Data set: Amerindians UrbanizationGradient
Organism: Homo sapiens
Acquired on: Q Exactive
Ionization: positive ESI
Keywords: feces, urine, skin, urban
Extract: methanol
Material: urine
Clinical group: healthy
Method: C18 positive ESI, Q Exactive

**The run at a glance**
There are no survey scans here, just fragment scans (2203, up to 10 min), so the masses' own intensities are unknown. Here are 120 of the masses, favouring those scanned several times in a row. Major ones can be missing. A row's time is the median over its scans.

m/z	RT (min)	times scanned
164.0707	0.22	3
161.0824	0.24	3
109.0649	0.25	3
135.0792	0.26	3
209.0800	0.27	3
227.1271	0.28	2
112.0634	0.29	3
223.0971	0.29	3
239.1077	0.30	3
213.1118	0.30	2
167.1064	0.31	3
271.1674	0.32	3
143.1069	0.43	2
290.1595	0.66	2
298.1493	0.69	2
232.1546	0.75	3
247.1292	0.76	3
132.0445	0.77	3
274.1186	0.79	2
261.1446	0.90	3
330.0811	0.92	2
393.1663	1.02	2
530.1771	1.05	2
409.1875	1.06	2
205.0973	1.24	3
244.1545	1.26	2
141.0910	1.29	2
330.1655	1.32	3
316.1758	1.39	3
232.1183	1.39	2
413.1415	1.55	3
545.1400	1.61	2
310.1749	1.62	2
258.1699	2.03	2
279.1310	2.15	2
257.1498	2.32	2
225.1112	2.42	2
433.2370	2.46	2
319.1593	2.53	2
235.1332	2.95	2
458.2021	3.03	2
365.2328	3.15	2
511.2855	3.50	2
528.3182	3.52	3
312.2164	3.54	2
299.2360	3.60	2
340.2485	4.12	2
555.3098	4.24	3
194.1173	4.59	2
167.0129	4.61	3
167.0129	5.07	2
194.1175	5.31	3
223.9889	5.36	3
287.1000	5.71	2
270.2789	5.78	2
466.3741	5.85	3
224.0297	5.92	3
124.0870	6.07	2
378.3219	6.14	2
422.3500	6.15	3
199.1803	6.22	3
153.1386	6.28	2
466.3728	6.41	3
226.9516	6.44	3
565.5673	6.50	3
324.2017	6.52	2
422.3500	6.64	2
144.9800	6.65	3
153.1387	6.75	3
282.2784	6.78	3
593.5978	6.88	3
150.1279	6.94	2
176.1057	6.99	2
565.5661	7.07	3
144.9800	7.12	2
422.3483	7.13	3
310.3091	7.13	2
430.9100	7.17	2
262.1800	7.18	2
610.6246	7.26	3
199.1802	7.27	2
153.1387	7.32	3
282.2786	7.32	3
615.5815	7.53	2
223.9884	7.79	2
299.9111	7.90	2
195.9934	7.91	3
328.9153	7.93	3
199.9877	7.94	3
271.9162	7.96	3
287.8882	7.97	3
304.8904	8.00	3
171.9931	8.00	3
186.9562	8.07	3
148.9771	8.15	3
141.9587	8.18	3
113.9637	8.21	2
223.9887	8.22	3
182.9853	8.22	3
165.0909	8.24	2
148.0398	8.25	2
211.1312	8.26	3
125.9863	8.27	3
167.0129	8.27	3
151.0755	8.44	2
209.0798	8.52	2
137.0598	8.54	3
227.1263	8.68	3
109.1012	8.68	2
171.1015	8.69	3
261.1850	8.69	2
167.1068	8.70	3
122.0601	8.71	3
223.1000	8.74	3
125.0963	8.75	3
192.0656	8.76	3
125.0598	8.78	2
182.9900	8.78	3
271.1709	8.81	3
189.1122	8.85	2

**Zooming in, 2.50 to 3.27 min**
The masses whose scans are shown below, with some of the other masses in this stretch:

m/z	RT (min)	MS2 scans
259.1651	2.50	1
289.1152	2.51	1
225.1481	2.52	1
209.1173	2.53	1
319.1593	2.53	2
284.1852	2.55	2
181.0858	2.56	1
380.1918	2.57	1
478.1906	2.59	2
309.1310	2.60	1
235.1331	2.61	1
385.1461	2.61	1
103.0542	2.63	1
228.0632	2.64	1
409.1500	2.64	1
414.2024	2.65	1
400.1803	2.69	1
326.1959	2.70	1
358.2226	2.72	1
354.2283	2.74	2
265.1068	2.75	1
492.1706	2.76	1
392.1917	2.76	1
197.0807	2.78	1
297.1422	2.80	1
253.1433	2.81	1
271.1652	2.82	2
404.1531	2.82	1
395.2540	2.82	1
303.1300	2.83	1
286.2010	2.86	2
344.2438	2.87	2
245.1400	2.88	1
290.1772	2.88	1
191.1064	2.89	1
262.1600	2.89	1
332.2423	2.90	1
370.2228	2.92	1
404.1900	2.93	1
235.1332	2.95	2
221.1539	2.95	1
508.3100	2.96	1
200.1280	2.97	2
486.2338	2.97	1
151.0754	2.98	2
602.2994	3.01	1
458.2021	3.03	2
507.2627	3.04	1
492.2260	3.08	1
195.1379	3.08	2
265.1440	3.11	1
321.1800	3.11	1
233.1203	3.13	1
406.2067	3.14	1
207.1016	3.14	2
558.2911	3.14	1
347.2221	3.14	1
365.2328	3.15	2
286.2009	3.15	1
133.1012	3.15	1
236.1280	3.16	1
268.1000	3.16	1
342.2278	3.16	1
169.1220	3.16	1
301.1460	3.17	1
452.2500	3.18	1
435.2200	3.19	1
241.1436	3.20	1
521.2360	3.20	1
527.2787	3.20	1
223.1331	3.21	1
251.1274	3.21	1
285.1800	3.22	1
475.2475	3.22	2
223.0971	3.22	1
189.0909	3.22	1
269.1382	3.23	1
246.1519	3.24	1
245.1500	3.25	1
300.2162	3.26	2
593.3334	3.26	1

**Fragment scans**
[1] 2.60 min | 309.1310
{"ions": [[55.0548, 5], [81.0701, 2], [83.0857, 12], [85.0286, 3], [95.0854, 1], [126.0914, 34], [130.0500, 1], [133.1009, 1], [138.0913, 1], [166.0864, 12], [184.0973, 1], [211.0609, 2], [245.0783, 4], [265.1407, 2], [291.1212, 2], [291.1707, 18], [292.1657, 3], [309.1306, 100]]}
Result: Best ion formula, uncertain: C14H22NaO6+. This ion alone may not settle the call.

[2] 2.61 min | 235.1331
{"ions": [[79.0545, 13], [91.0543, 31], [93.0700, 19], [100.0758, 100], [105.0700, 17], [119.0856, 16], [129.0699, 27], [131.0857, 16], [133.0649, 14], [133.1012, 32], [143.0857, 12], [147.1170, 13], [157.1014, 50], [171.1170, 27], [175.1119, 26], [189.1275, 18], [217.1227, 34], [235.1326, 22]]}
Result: The ion is C14H19O3+.
Fragment ions:
m/z 79.0545 C6H7+
m/z 91.0543 C7H7+
m/z 93.0700 C7H9+
m/z 105.0700 C8H9+
m/z 119.0856 C9H11+
m/z 129.0699 C10H9+
m/z 131.0857 C10H11+
m/z 133.0649 C9H9O+
m/z 133.1012 C10H13+
m/z 143.0857 C11H11+
m/z 147.1170 C11H15+
m/z 157.1014 C12H13+
m/z 171.1170 C13H15+
m/z 175.1119 C12H15O+
m/z 189.1275 C13H17O+
m/z 217.1227 C14H17O2+
m/z 235.1326 precursor

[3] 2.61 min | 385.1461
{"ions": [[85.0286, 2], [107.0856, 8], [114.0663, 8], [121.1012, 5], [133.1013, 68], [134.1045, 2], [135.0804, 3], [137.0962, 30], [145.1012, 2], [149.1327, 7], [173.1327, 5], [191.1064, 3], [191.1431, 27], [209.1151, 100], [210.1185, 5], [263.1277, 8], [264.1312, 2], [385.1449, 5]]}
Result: C16H26NaO9+; most likely C16H26O9 as [M+Na]+. No structure assigned.
Fragment ions:
m/z 107.0856 C8H11+
m/z 121.1012 C9H13+
m/z 133.1013 C10H13+
m/z 137.0962 C9H13O+
m/z 149.1327 C11H17+
m/z 173.1327 C13H17+
m/z 191.1431 C13H19O+
m/z 209.1151 C10H18NaO3+
m/z 263.1277 C15H19O4+
m/z 385.1449 precursor

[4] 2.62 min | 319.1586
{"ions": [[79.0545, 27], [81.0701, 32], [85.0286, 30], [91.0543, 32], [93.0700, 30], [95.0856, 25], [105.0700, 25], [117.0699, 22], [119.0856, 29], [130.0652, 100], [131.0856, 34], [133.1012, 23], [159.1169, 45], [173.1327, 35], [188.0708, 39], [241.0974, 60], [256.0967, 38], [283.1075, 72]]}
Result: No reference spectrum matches. No confident formula. Fragments with one fitting formula: 173.1327 C13H17+, 159.1169 C12H15+, 133.1012 C10H13+, 131.0856 C10H11+, 130.0652 C9H8N+, 119.0856 C9H11+, 117.0699 C9H9+, 105.0700 C8H9+, 95.0856 C7H11+, 93.0700 C7H9+, 91.0543 C7H7+, 85.0286 C4H5O2+, 81.0701 C6H9+, 79.0545 C6H7+. Possible markers: 130.0652 (indole methylene), 91.0543 (benzyl or tropylium).

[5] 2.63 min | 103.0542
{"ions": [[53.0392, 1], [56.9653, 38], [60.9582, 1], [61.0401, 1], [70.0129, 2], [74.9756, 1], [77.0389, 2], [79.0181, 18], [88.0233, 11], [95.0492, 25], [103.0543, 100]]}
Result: Best ion formula, uncertain: C8H7+. May be an in-source fragment.

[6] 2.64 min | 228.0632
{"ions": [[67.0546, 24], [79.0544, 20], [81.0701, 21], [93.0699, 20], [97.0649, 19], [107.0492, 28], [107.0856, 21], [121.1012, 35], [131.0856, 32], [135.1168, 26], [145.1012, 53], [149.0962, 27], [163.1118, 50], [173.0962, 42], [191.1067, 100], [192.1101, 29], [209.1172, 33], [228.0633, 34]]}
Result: The ion is C11H11NNaO3+. This ion alone may not settle the call. Much of the strong signal is not assigned to this ion.

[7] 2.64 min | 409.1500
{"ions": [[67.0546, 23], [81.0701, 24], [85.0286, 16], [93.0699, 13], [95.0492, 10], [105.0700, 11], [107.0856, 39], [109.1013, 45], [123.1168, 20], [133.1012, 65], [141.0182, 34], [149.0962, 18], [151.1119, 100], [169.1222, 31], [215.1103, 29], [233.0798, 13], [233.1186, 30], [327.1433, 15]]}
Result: Best ion formula, uncertain: C20H25O9+. This ion alone may not settle the call.
Fragment ions:
m/z 67.0546 C5H7+
m/z 81.0701 C6H9+
m/z 85.0286 C4H5O2+
m/z 93.0699 C7H9+
m/z 95.0492 C6H7O+
m/z 105.0700 C8H9+
m/z 107.0856 C8H11+
m/z 109.1013 C8H13+
m/z 123.1168 C9H15+
m/z 133.1012 C10H13+
m/z 141.0182 C6H5O4+
m/z 149.0962 C10H13O+
m/z 151.1119 C10H15O+
m/z 169.1222 C10H17O2+
m/z 233.0798 C13H13O4+
m/z 233.1186 C14H17O3+
m/z 327.1433 C16H23O7+

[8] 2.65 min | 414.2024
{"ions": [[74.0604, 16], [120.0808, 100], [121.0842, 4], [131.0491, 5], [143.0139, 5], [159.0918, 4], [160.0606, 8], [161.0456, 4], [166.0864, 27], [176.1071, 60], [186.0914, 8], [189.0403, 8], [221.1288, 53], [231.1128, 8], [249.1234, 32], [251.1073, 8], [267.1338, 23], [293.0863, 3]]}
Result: [M+H]+ of C22H27N3O5; probably Phe-Thr-Phe, CC(O)C(NC(=O)C(N)Cc1ccccc1)C(=O)NC(Cc1ccccc1)C(=O)O or a near isomer. Likely class: Polypeptides.
Fragment ions:
m/z 74.0604 C3H8NO+
m/z 120.0808 C8H10N+
m/z 131.0491 C9H7O+
m/z 160.0606 C6H10NO4+
m/z 166.0864 C9H12NO2+
m/z 176.1071 C11H14NO+
m/z 186.0914 C12H12NO+
m/z 221.1288 C12H17N2O2+
m/z 231.1128 C13H15N2O2+
m/z 249.1234 C13H17N2O3+
m/z 251.1073 C17H15O2+
m/z 267.1338 C13H19N2O4+

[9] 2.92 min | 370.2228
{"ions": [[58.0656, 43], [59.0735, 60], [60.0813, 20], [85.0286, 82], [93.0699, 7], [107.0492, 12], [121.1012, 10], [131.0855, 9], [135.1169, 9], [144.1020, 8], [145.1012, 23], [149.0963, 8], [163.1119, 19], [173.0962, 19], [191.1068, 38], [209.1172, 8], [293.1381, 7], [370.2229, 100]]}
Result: CAR 12:3;O2, C19H31NO6, [M+H]+; acylcarnitine by its class-specific fragments.
Fragment ions:
m/z 58.0656 C3H8N+
m/z 60.0813 C3H10N+
m/z 85.0286 C4H5O2+
m/z 93.0699 C7H9+
m/z 107.0492 C7H7O+
m/z 121.1012 C9H13+
m/z 131.0855 C10H11+
m/z 135.1169 C10H15+
m/z 144.1020 C7H14NO2+
m/z 145.1012 C11H13+
m/z 149.0963 C10H13O+
m/z 163.1119 C11H15O+
m/z 173.0962 C12H13O+
m/z 191.1068 C12H15O2+
m/z 209.1172 C12H17O3+
m/z 293.1381 C16H21O5+
m/z 370.2229 precursor

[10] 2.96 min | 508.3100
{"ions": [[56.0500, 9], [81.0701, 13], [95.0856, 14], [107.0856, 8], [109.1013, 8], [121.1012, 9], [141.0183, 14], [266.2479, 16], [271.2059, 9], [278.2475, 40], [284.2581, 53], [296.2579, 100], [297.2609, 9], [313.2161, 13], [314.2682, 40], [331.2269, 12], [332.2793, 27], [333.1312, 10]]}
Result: C24H46NO10+; most likely C24H45NO10 as [M+H]+. No structure assigned.
Fragment ions:
m/z 56.0500 C3H6N+
m/z 81.0701 C6H9+
m/z 95.0856 C7H11+
m/z 107.0856 C8H11+
m/z 109.1013 C8H13+
m/z 121.1012 C9H13+
m/z 141.0183 C6H5O4+
m/z 266.2479 C17H32NO+
m/z 271.2059 C19H27O+
m/z 278.2475 C18H32NO+
m/z 284.2581 C17H34NO2+
m/z 296.2579 C18H34NO2+
m/z 313.2161 C21H29O2+
m/z 314.2682 C18H36NO3+
m/z 331.2269 C21H31O3+
m/z 332.2793 C18H38NO4+

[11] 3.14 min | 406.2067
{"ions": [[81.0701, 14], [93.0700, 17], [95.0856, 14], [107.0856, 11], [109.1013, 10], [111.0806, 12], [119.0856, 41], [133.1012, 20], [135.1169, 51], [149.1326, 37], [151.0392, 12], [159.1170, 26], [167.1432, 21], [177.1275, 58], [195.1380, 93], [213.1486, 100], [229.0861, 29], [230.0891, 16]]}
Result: C18H32NO9+; most likely C18H28O9 as [M+NH4]+. No structure assigned.
Fragment ions:
m/z 81.0701 C6H9+
m/z 93.0700 C7H9+
m/z 95.0856 C7H11+
m/z 107.0856 C8H11+
m/z 109.1013 C8H13+
m/z 111.0806 C7H11O+
m/z 119.0856 C9H11+
m/z 133.1012 C10H13+
m/z 135.1169 C10H15+
m/z 149.1326 C11H17+
m/z 151.0392 C8H7O3+
m/z 159.1170 C12H15+
m/z 167.1432 C11H19O+
m/z 177.1275 C12H17O+
m/z 195.1380 C12H19O2+
m/z 213.1486 C12H21O3+

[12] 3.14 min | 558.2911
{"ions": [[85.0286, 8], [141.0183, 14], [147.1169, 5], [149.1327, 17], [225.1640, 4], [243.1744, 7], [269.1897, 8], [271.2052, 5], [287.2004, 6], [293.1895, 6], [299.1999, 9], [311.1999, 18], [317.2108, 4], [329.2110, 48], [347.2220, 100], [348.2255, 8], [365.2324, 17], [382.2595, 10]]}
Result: C27H44NO11+; most likely C27H40O11 as [M+NH4]+. No structure assigned. Likely class: Steroids and steroid derivatives.
Fragment ions:
m/z 85.0286 C4H5O2+
m/z 141.0183 C6H5O4+
m/z 147.1169 C11H15+
m/z 149.1327 C11H17+
m/z 225.1640 C17H21+
m/z 243.1744 C17H23O+
m/z 269.1897 C19H25O+
m/z 271.2052 C19H27O+
m/z 287.2004 C19H27O2+
m/z 293.1895 C21H25O+
m/z 299.1999 C20H27O2+
m/z 317.2108 C20H29O3+
m/z 329.2110 C21H29O3+
m/z 347.2220 C21H31O4+
m/z 365.2324 C21H33O5+
m/z 382.2595 C21H36NO5+
Structure candidates for C27H40O11 [M+NH4]+, most likely first:
CC12CCC(OC3OC(C(=O)O)C(O)C(O)C3O)CC1CCC1C2C(=O)CC2(C)C1CCC2(O)C(=O)CO, p=30%
CC12CCC(O)CC1CCC1C2C(=O)CC2(C)C1CCC2(O)C(=O)COC1OC(C(=O)O)C(O)C(O)C1O, p=19%
none of these, p=51%

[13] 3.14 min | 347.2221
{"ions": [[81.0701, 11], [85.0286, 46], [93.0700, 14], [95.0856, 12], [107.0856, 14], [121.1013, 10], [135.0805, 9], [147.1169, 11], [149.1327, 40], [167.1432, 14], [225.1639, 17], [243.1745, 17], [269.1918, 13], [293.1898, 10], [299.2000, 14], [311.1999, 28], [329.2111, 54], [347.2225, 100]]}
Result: The ion is C21H31O4+. Likely class: Steroids and steroid derivatives.
Fragment ions:
m/z 81.0701 C6H9+
m/z 85.0286 C4H5O2+
m/z 93.0700 C7H9+
m/z 95.0856 C7H11+
m/z 107.0856 C8H11+
m/z 121.1013 C9H13+
m/z 135.0805 C9H11O+
m/z 147.1169 C11H15+
m/z 149.1327 C11H17+
m/z 167.1432 C11H19O+
m/z 225.1639 C17H21+
m/z 243.1745 C17H23O+
m/z 293.1898 C21H25O+
m/z 299.2000 C20H27O2+
m/z 311.1999 C21H27O2+
m/z 329.2111 C21H29O3+
m/z 347.2225 precursor

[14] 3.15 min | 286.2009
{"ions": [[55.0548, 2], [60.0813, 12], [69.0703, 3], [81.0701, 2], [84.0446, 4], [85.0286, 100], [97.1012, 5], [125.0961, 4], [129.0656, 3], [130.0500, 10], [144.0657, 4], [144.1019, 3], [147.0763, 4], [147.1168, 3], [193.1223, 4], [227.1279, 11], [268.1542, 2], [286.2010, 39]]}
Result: CAR 8:1, C15H27NO4, [M+H]+; acylcarnitine by its class-specific fragments.
Fragment ions:
m/z 60.0813 C3H10N+
m/z 85.0286 C4H5O2+
m/z 97.1012 C7H13+
m/z 130.0500 C5H8NO3+
m/z 227.1279 C12H19O4+
m/z 286.2010 precursor

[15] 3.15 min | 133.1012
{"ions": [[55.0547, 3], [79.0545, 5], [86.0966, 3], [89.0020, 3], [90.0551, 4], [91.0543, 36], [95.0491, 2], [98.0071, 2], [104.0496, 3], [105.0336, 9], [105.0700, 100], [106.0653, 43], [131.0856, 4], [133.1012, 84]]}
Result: The ion is C10H13+.
Fragment ions:
m/z 79.0545 C6H7+
m/z 91.0543 C7H7+
m/z 105.0700 C8H9+
m/z 133.1012 precursor

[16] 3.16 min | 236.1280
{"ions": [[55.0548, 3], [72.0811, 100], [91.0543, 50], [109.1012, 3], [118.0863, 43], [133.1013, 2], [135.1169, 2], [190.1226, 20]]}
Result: Level 2: C13H17NO3 | [M+H]+ | CC(C)C(NC(=O)Cc1ccccc1)C(=O)O.
Fragment ions:
m/z 55.0548 C4H7+
m/z 72.0811 C4H10N+ valine immonium
m/z 91.0543 C7H7+ benzyl/tropylium
m/z 118.0863 C5H12NO2+ (*NC(C(=O)O)C(C)C)
m/z 190.1226 C12H16NO+

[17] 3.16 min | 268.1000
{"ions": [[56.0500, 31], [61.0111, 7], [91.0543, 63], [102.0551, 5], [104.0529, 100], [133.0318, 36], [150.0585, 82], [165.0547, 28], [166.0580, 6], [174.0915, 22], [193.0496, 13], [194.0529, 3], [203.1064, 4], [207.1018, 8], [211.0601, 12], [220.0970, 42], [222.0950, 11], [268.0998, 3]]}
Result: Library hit: CSCCC(NC(=O)Cc1ccccc1)C(=O)O; C13H17NO3S; [M+H]+.
Fragment ions:
m/z 56.0500 C3H6N+
m/z 61.0111 C2H5S+
m/z 91.0543 C7H7+ benzyl/tropylium
m/z 102.0551 C4H8NO2+
m/z 104.0529 C4H10NS+
m/z 133.0318 C5H9O2S+ (*C(CCSC)C(=O)O)
m/z 150.0585 C5H12NO2S+ (*NC(CCSC)C(=O)O)
m/z 174.0915 C11H12NO+
m/z 220.0970 C12H14NO3+
m/z 222.0950 C12H16NOS+
m/z 268.0998 precursor

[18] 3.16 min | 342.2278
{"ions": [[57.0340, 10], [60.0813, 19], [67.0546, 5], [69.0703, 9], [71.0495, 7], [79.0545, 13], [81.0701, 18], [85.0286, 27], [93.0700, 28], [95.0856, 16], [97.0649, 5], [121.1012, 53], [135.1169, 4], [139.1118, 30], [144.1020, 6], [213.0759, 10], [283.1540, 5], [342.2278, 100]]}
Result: acylcarnitine; CAR 11:2;O; C18H31NO5; [M+H]+.
Fragment ions:
m/z 57.0340 C3H5O+
m/z 60.0813 C3H10N+
m/z 67.0546 C5H7+
m/z 69.0703 C5H9+
m/z 71.0495 C4H7O+
m/z 79.0545 C6H7+
m/z 81.0701 C6H9+
m/z 85.0286 C4H5O2+
m/z 93.0700 C7H9+
m/z 95.0856 C7H11+
m/z 97.0649 C6H9O+
m/z 121.1012 C9H13+
m/z 135.1169 C10H15+
m/z 139.1118 C9H15O+
m/z 144.1020 C7H14NO2+
m/z 213.0759 C10H13O5+
m/z 283.1540 C15H23O5+
m/z 342.2278 precursor

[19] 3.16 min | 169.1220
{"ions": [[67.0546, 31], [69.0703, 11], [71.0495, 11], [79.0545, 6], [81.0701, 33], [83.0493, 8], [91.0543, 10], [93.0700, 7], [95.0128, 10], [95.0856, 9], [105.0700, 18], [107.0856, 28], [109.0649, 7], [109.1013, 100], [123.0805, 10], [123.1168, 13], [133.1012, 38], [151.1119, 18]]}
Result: The ion is C10H17O2+.
Fragment ions:
m/z 67.0546 C5H7+
m/z 69.0703 C5H9+
m/z 71.0495 C4H7O+
m/z 79.0545 C6H7+
m/z 81.0701 C6H9+
m/z 83.0493 C5H7O+
m/z 91.0543 C7H7+
m/z 93.0700 C7H9+
m/z 95.0856 C7H11+
m/z 105.0700 C8H9+
m/z 107.0856 C8H11+
m/z 109.0649 C7H9O+
m/z 109.1013 C8H13+
m/z 123.0805 C8H11O+
m/z 123.1168 C9H15+
m/z 133.1012 C10H13+
m/z 151.1119 C10H15O+

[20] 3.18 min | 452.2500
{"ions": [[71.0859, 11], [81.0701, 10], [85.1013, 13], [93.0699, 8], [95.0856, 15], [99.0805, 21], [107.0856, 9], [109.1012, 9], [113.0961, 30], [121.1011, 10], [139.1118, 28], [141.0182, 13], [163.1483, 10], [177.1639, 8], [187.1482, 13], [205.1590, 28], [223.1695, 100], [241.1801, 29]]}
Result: C20H38NO10+; most likely C20H34O10 as [M+NH4]+. No structure assigned.
Fragment ions:
m/z 71.0859 C5H11+
m/z 81.0701 C6H9+
m/z 85.1013 C6H13+
m/z 93.0699 C7H9+
m/z 95.0856 C7H11+
m/z 99.0805 C6H11O+
m/z 107.0856 C8H11+
m/z 109.1012 C8H13+
m/z 113.0961 C7H13O+
m/z 121.1011 C9H13+
m/z 139.1118 C9H15O+
m/z 141.0182 C6H5O4+
m/z 163.1483 C12H19+
m/z 177.1639 C13H21+
m/z 187.1482 C14H19+
m/z 205.1590 C14H21O+
m/z 223.1695 C14H23O2+
m/z 241.1801 C14H25O3+

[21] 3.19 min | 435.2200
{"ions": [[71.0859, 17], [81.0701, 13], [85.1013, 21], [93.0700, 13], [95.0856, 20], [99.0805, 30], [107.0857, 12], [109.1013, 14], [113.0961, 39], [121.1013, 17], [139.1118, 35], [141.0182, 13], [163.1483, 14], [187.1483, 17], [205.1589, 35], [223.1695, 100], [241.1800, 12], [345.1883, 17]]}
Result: C20H35O10+; most likely C20H34O10 as [M+H]+. No structure assigned. Likely class: Fatty Acyls.
Fragment ions:
m/z 71.0859 C5H11+
m/z 81.0701 C6H9+
m/z 85.1013 C6H13+
m/z 93.0700 C7H9+
m/z 95.0856 C7H11+
m/z 99.0805 C6H11O+
m/z 107.0857 C8H11+
m/z 109.1013 C8H13+
m/z 113.0961 C7H13O+
m/z 121.1013 C9H13+
m/z 139.1118 C9H15O+
m/z 141.0182 C6H5O4+
m/z 163.1483 C12H19+
m/z 187.1483 C14H19+
m/z 205.1589 C14H21O+
m/z 223.1695 C14H23O2+
m/z 241.1800 C14H25O3+

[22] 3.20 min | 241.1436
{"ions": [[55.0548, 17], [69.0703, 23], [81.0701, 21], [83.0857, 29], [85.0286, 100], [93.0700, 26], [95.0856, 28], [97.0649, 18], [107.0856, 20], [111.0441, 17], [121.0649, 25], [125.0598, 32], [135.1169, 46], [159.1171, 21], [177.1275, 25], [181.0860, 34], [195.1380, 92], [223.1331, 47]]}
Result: The ion is C13H21O4+.
Fragment ions:
m/z 55.0548 C4H7+
m/z 69.0703 C5H9+
m/z 81.0701 C6H9+
m/z 83.0857 C6H11+
m/z 85.0286 C4H5O2+
m/z 93.0700 C7H9+
m/z 95.0856 C7H11+
m/z 97.0649 C6H9O+
m/z 107.0856 C8H11+
m/z 111.0441 C6H7O2+
m/z 121.0649 C8H9O+
m/z 125.0598 C7H9O2+
m/z 135.1169 C10H15+
m/z 159.1171 C12H15+
m/z 177.1275 C12H17O+
m/z 181.0860 C10H13O3+
m/z 195.1380 C12H19O2+
m/z 223.1331 C13H19O3+

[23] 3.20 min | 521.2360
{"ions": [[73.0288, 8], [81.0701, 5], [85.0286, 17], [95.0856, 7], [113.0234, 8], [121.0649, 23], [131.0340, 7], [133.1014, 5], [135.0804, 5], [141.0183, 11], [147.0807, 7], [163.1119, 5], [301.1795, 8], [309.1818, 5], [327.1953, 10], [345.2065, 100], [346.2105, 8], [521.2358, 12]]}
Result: C27H37O10+; most likely C27H36O10 as [M+H]+. No structure assigned. Likely class: Steroids and steroid derivatives.
Fragment ions:
m/z 73.0288 C3H5O2+
m/z 81.0701 C6H9+
m/z 85.0286 C4H5O2+
m/z 95.0856 C7H11+
m/z 113.0234 C5H5O3+
m/z 121.0649 C8H9O+
m/z 131.0340 C5H7O4+
m/z 133.1014 C10H13+
m/z 135.0804 C9H11O+
m/z 141.0183 C6H5O4+
m/z 147.0807 C10H11O+
m/z 163.1119 C11H15O+
m/z 301.1795 C19H25O3+
m/z 327.1953 C21H27O3+
m/z 345.2065 C21H29O4+
m/z 521.2358 precursor
Structure candidates for C27H36O10 [M+H]+, most likely first:
CC12CCC(=O)C=C1CCC1C2C(=O)CC2(C)C(C(=O)COC3OC(C(=O)O)C(O)C(O)C3O)CCC12 (in silico), p=9%
CC12CCC(=O)C=C1C(=O)CC1C2CCC2(C)C(C(=O)COC3OC(C(=O)O)C(O)C(O)C3O)CCC12, p=3%
CC12CCC(=O)C=C1CCC1C2C(=O)CC2(C)C(C(=O)COC(=O)C(O)C(O)C(O)C(O)C=O)CCC12 (in silico), p=3%
none of these, p=85%

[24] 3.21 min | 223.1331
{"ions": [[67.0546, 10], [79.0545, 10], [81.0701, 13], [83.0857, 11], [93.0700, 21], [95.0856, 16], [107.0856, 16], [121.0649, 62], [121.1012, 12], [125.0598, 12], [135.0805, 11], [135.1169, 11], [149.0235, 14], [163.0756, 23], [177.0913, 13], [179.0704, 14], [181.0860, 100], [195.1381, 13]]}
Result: The ion is C13H19O3+.
Fragment ions:
m/z 67.0546 C5H7+
m/z 79.0545 C6H7+
m/z 81.0701 C6H9+
m/z 83.0857 C6H11+
m/z 93.0700 C7H9+
m/z 95.0856 C7H11+
m/z 107.0856 C8H11+
m/z 121.0649 C8H9O+
m/z 121.1012 C9H13+
m/z 125.0598 C7H9O2+
m/z 135.0805 C9H11O+
m/z 135.1169 C10H15+
m/z 163.0756 C10H11O2+
m/z 177.0913 C11H13O2+
m/z 179.0704 C10H11O3+
m/z 181.0860 C10H13O3+
m/z 195.1381 C12H19O2+

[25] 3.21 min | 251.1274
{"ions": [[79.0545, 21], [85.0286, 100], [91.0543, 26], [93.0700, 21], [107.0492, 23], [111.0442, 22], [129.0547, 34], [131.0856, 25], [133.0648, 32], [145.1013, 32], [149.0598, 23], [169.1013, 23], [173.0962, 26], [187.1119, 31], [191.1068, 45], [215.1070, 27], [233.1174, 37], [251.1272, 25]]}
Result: The ion is C14H19O4+.
Fragment ions:
m/z 79.0545 C6H7+
m/z 85.0286 C4H5O2+
m/z 91.0543 C7H7+
m/z 93.0700 C7H9+
m/z 107.0492 C7H7O+
m/z 111.0442 C6H7O2+
m/z 129.0547 C6H9O3+
m/z 131.0856 C10H11+
m/z 133.0648 C9H9O+
m/z 145.1013 C11H13+
m/z 149.0598 C9H9O2+
m/z 169.1013 C13H13+
m/z 173.0962 C12H13O+
m/z 187.1119 C13H15O+
m/z 191.1068 C12H15O2+
m/z 215.1070 C14H15O2+
m/z 233.1174 C14H17O3+
m/z 251.1272 precursor

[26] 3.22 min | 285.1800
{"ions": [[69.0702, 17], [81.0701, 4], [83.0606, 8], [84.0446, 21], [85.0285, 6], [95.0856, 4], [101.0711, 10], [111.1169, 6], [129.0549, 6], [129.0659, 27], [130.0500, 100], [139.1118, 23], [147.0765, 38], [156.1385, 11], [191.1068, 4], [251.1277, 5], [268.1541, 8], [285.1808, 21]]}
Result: The ion is C14H25N2O4+. Likely class: Carboxylic acids and derivatives.
Fragment ions:
m/z 69.0702 C5H9+
m/z 81.0701 C6H9+
m/z 83.0606 C4H7N2+
m/z 84.0446 C4H6NO+
m/z 85.0285 C4H5O2+
m/z 101.0711 C4H9N2O+
m/z 111.1169 C8H15+
m/z 129.0549 C6H9O3+
m/z 129.0659 C5H9N2O2+
m/z 130.0500 C5H8NO3+
m/z 139.1118 C9H15O+
m/z 147.0765 C5H11N2O3+
m/z 156.1385 C9H18NO+
m/z 268.1541 C14H22NO4+
m/z 285.1808 precursor

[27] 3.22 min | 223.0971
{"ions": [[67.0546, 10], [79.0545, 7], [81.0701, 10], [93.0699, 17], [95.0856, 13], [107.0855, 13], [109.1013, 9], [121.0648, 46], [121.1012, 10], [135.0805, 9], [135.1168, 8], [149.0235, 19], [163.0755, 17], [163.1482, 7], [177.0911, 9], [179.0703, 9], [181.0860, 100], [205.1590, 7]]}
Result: C12H15O4+; most likely C12H14O4 as [M+H]+. No structure assigned.
Fragment ions:
m/z 67.0546 C5H7+
m/z 79.0545 C6H7+
m/z 81.0701 C6H9+
m/z 93.0699 C7H9+
m/z 95.0856 C7H11+
m/z 107.0855 C8H11+
m/z 109.1013 C8H13+
m/z 121.0648 C8H9O+
m/z 121.1012 C9H13+
m/z 135.0805 C9H11O+
m/z 135.1168 C10H15+
m/z 149.0235 C8H5O3+
m/z 163.0755 C10H11O2+
m/z 177.0911 C11H13O2+
m/z 179.0703 C10H11O3+
m/z 181.0860 C10H13O3+

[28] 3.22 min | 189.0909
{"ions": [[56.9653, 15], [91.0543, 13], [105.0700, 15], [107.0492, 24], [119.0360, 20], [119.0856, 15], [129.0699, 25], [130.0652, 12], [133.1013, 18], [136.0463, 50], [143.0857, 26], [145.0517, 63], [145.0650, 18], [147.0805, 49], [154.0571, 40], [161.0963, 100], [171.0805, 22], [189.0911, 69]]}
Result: The ion is C12H13O2+.
Fragment ions:
m/z 91.0543 C7H7+
m/z 105.0700 C8H9+
m/z 107.0492 C7H7O+
m/z 119.0856 C9H11+
m/z 129.0699 C10H9+
m/z 133.1013 C10H13+
m/z 143.0857 C11H11+
m/z 145.0650 C10H9O+
m/z 147.0805 C10H11O+
m/z 161.0963 C11H13O+
m/z 171.0805 C12H11O+
m/z 189.0911 precursor

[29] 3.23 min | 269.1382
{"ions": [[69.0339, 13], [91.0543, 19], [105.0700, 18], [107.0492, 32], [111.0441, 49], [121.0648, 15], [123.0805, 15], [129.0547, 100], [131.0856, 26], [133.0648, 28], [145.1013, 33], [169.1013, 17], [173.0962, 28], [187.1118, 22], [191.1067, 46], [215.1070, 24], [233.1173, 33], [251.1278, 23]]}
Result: C14H21O5+; most likely C14H20O5 as [M+H]+. No structure assigned.
Fragment ions:
m/z 69.0339 C4H5O+
m/z 91.0543 C7H7+
m/z 105.0700 C8H9+
m/z 107.0492 C7H7O+
m/z 111.0441 C6H7O2+
m/z 121.0648 C8H9O+
m/z 123.0805 C8H11O+
m/z 129.0547 C6H9O3+
m/z 131.0856 C10H11+
m/z 133.0648 C9H9O+
m/z 145.1013 C11H13+
m/z 169.1013 C13H13+
m/z 173.0962 C12H13O+
m/z 187.1118 C13H15O+
m/z 191.1067 C12H15O2+
m/z 215.1070 C14H15O2+
m/z 233.1173 C14H17O3+
m/z 251.1278 C14H19O4+

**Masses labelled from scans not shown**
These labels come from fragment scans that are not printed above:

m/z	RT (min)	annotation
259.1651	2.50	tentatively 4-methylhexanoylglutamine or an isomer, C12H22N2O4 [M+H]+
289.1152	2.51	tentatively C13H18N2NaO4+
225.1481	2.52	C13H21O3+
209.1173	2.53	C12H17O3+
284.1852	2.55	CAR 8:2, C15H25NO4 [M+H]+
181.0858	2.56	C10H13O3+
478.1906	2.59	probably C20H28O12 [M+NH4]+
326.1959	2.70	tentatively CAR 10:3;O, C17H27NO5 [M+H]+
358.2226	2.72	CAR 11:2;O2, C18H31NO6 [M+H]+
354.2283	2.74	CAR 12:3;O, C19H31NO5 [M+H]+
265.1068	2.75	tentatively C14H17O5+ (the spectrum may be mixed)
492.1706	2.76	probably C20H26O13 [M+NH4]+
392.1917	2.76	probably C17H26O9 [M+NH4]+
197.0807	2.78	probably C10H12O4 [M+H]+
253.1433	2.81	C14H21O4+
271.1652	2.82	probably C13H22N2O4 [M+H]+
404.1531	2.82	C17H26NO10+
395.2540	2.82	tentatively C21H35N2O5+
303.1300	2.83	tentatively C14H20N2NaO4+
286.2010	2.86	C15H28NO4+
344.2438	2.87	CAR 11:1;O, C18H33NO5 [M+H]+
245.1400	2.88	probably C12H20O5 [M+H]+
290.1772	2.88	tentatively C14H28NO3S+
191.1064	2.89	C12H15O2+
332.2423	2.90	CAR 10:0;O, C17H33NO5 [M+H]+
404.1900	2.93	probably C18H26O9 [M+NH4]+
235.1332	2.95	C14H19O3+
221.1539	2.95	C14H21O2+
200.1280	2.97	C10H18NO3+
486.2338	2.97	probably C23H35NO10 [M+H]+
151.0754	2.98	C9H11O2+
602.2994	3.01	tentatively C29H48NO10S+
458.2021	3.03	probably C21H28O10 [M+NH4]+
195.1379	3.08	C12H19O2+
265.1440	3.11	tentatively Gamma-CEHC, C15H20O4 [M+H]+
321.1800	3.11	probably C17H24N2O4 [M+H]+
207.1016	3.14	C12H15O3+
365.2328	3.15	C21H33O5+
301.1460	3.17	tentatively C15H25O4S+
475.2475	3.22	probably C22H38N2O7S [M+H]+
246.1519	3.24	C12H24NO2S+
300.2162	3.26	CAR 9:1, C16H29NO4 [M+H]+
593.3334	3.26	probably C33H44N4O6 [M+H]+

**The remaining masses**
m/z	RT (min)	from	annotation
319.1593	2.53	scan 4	unknown
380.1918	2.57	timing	probably [M+NH4]+ of the molecule that gives 385.1461 (C16H26O9)
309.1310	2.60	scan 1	tentatively C14H22NaO6+
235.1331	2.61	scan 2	C14H19O3+
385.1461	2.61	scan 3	probably C16H26O9 [M+Na]+
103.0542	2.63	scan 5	tentatively C8H7+
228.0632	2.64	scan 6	probably C11H11NNaO3+ (the spectrum may be mixed)
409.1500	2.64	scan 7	tentatively C20H25O9+
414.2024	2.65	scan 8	likely Phe-Thr-Phe or an isomer, C22H27N3O5 [M+H]+
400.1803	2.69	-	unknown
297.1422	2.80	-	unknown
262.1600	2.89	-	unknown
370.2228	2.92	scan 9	CAR 12:3;O2, C19H31NO6 [M+H]+
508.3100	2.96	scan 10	probably C24H45NO10 [M+H]+
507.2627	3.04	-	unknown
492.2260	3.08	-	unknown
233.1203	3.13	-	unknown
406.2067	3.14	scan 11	probably C18H28O9 [M+NH4]+
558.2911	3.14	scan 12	probably C27H40O11 [M+NH4]+
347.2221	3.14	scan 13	C21H31O4+
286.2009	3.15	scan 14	CAR 8:1, C15H27NO4 [M+H]+
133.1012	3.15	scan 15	C10H13+
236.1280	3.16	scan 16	putatively CC(C)C(NC(=O)Cc1ccccc1)C(=O)O, C13H17NO3 [M+H]+
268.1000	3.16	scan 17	putatively CSCCC(NC(=O)Cc1ccccc1)C(=O)O, C13H17NO3S [M+H]+
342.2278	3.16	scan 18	CAR 11:2;O, C18H31NO5 [M+H]+
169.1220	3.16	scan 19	C10H17O2+
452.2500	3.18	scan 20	probably C20H34O10 [M+NH4]+
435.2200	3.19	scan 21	probably C20H34O10 [M+H]+
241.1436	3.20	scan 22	C13H21O4+
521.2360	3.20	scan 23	probably C27H36O10 [M+H]+
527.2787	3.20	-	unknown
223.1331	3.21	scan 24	C13H19O3+
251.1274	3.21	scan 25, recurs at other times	C14H19O4+ (perhaps background, or a peak's tail)
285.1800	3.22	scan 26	C14H25N2O4+
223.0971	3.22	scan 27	probably C12H14O4 [M+H]+
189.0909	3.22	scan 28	C12H13O2+
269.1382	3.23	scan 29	probably C14H20O5 [M+H]+
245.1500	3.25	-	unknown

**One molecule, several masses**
- At 2.61 min, 2 masses probably come from one molecule, C16H26O9: 385.1461 [M+Na]+ and 380.1918 [M+NH4]+.